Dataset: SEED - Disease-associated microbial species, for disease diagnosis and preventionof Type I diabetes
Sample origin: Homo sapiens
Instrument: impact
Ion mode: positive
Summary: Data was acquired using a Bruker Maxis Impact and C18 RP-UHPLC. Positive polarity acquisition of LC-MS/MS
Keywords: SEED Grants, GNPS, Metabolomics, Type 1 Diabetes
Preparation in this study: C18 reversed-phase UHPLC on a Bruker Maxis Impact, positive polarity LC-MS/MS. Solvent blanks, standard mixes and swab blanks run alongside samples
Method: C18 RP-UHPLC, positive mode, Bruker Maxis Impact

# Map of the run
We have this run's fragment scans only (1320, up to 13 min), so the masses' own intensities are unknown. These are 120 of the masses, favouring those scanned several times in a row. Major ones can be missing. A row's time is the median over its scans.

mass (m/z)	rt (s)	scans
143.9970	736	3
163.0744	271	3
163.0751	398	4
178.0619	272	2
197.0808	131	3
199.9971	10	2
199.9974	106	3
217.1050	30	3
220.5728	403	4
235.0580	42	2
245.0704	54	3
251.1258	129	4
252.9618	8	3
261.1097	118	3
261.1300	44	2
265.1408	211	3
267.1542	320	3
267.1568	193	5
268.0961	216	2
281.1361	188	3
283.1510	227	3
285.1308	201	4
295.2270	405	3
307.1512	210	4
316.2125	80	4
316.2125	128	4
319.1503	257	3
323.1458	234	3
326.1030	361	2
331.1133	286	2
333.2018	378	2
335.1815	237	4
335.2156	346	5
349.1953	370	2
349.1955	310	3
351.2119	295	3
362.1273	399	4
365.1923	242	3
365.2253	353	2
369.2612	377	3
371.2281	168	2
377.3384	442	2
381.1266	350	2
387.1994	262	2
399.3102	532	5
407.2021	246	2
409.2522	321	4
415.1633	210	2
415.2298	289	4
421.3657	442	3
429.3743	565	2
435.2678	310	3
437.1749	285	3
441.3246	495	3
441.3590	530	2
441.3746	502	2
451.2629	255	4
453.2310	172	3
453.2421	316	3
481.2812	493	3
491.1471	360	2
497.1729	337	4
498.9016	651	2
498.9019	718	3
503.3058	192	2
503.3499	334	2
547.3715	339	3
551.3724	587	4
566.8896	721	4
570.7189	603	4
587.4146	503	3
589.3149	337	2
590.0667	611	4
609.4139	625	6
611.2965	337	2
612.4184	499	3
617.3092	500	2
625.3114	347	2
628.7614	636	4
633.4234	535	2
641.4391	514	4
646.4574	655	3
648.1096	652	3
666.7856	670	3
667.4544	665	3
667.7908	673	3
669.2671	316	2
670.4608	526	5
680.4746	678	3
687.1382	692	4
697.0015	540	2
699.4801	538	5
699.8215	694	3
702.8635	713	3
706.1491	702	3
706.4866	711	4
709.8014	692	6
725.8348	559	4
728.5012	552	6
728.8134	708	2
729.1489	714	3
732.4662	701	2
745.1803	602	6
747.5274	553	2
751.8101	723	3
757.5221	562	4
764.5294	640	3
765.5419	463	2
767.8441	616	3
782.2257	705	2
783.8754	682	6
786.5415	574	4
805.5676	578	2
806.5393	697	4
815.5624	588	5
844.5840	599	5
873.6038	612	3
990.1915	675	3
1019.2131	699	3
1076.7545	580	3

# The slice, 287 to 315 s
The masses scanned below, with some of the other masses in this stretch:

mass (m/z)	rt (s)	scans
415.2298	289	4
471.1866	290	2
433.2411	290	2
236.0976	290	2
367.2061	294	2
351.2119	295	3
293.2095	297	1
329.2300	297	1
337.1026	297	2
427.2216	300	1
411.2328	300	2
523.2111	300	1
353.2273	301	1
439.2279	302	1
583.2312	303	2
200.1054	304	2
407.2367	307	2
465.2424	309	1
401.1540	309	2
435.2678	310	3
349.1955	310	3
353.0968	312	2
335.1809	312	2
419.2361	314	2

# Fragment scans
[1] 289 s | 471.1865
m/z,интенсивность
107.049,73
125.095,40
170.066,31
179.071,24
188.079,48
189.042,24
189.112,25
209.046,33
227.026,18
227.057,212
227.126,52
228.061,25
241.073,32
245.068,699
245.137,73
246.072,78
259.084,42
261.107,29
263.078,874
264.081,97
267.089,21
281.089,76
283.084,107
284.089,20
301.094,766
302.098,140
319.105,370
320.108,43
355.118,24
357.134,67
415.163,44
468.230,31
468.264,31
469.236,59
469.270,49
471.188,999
Tentative formulas, best first: C22H31O11+, score 0.29.

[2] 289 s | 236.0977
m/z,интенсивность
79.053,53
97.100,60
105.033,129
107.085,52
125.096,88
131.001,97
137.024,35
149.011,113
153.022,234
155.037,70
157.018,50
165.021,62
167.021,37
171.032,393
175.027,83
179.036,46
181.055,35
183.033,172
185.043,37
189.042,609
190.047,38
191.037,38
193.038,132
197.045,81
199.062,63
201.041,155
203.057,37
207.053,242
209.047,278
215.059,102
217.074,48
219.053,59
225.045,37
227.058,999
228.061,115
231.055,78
Likely calcium adduct ion: CaC11H18NO2+. (p = 0.69)

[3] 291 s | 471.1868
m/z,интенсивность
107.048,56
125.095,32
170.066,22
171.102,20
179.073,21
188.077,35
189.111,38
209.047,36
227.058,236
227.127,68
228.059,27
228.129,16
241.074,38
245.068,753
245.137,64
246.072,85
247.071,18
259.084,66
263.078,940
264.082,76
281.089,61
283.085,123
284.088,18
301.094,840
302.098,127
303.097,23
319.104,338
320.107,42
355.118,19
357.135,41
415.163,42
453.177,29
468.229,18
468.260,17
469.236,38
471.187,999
Tentative formulas, best first: C22H31O11+, score 0.82. The first would be C22H30O11 as [M+H]+. Assuming C22H31O11+: assigned ions: 415.163 C19H27O10+, 319.104 C13H19O9+, 301.094 C13H17O8+, 283.085 C13H15O7+, 281.089 C10H17O9+, 263.078 C10H15O8+, 259.084 C11H15O7+, 245.137 C12H21O5+, 245.068 C10H13O7+, 227.127 C12H19O4+, 227.058 C10H11O6+, 189.111 C9H17O4+, 107.048 C7H7O+.

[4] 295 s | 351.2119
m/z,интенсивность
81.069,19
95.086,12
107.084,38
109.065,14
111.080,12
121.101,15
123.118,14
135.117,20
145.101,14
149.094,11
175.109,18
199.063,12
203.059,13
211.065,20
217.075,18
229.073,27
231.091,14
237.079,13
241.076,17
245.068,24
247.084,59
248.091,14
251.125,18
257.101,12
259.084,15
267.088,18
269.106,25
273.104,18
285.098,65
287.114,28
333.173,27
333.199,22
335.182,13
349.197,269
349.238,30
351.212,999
Tentative composition C18H32NaO5+. This ion alone may not settle the call.

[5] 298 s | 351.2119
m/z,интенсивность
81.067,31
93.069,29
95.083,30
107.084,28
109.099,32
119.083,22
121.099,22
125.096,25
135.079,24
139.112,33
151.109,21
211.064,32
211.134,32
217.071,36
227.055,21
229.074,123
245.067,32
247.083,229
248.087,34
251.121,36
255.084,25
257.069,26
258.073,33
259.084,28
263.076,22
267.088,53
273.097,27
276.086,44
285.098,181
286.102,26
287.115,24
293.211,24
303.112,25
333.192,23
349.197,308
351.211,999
Tentative composition C18H32NaO5+. This ion alone may not settle the call.

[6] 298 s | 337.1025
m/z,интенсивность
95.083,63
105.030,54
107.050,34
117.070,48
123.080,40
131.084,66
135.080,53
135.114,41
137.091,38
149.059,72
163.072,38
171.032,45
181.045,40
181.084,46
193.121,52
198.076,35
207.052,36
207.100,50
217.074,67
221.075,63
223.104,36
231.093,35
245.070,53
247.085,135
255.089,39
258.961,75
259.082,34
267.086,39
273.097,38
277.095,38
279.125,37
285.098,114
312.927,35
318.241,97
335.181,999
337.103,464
Tentative composition C18H18NaO5+. This ion alone may not settle the call.

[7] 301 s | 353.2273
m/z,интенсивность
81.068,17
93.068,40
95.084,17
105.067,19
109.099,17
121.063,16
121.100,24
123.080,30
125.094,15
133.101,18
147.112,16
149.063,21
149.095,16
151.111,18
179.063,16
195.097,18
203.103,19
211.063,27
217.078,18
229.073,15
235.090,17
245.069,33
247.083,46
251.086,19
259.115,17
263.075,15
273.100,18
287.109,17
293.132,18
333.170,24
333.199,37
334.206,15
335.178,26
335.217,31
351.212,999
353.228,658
Tentative formulas, best first: C19H33N2O2S+, score 0.43; C15H33N2O7+, score 0.26.

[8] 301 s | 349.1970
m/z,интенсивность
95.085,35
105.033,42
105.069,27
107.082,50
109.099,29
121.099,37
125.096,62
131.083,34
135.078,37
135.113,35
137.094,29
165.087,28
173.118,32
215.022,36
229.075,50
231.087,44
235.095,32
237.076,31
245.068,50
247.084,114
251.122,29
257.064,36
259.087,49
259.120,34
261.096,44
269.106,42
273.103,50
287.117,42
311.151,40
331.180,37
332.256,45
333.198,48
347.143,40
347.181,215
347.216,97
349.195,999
No confident match or formula.

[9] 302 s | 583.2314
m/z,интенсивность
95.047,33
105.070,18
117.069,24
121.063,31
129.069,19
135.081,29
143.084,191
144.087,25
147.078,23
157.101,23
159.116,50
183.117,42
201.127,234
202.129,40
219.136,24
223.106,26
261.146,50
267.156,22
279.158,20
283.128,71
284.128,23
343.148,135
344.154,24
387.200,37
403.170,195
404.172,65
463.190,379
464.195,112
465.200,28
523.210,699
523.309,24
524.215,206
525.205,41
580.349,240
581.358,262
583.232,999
Tentative composition C26H40NaO13+. (p = 0.58).
Assigned peaks:
  121.063 C6H10NaO+
  135.081 C9H11O+
  283.128 C16H20NaO3+
  403.170 C20H28NaO7+ loss of C6H12O6
  463.190 C22H32NaO9+ loss of C4H8O4
  523.210 C24H36NaO11+ loss of C2H4O2
  583.232 C26H40NaO13+ (precursor)

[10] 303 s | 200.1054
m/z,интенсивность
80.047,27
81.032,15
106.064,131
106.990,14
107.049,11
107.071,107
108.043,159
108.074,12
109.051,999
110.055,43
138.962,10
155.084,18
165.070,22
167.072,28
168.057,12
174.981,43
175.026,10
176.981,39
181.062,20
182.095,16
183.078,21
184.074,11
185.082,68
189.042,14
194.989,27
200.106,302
Tentatively 3-(4-methylanilino)phenol, Cc1ccc(Nc2cccc(O)c2)cc1 or a related isomer (C13H13NO, [M+H]+). (p = 0.50). Likely class: Benzene and substituted derivatives.
Assigned peaks:
  106.064 C7H8N+ loss of C6H6O
  108.043 C6H6NO+ loss of C7H8
  200.106 C13H14NO+ (precursor)

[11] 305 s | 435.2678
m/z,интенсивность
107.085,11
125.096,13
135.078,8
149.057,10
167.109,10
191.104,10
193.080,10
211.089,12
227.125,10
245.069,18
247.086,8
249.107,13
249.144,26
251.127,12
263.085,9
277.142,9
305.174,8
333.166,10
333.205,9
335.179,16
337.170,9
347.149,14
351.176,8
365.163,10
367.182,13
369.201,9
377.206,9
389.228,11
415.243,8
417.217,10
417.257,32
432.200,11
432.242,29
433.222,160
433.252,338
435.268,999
Tentative composition C23H40NaO6+. This ion alone may not settle the call.

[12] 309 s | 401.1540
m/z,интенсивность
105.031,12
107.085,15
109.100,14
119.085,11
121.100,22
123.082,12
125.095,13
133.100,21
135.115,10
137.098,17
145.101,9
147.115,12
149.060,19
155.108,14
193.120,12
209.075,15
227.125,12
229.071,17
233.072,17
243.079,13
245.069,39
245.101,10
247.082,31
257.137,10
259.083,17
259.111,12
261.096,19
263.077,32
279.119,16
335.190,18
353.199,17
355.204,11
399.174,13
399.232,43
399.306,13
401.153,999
Fragments with one fitting formula: 137.098 C9H13O+, 123.082 C8H11O+.

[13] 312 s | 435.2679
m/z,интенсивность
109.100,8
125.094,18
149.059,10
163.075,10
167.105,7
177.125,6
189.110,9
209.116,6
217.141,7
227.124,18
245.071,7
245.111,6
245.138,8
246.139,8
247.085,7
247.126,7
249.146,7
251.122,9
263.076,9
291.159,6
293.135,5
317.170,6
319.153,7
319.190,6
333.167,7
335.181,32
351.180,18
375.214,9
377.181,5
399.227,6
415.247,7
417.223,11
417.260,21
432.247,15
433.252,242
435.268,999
Tentative formulas, best first: C20H39N2O8+, score 0.21.

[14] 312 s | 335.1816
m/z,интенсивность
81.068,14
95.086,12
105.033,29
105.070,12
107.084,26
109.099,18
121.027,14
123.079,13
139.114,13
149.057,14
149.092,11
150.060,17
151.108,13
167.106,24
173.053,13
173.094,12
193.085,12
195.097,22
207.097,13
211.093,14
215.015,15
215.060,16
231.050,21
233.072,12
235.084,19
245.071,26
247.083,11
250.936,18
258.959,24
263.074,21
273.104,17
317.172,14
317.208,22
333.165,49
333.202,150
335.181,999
Tentative composition C17H28NaO5+. This ion alone may not settle the call.

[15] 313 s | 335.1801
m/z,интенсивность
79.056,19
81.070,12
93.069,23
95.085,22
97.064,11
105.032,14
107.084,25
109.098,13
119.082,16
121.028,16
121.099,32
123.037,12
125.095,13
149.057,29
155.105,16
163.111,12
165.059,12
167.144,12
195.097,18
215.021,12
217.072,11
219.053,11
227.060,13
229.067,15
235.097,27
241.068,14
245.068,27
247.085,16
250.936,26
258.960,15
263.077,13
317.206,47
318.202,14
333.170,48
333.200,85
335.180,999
Tentative composition C17H28NaO5+. This ion alone may not settle the call.

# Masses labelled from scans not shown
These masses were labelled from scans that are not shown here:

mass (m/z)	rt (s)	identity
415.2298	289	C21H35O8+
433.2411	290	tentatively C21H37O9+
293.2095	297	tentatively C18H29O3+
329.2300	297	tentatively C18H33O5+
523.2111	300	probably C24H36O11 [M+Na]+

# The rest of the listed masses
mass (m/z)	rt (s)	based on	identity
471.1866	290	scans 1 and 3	unassigned
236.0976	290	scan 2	probably a calcium adduct ion
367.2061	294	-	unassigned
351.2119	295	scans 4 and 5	tentatively C18H32NaO5+
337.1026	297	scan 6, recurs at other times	tentatively C18H18NaO5+ (perhaps background, or a peak's tail)
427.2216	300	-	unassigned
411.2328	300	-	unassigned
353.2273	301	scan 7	unassigned
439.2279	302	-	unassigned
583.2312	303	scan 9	tentatively C26H40NaO13+
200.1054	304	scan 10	tentatively 3-(4-methylanilino)phenol or an isomer, C13H13NO [M+H]+
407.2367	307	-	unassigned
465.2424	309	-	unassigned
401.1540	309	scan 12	unassigned
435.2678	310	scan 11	tentatively C23H40NaO6+
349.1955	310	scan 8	unassigned
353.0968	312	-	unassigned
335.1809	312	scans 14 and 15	tentatively C17H28NaO5+
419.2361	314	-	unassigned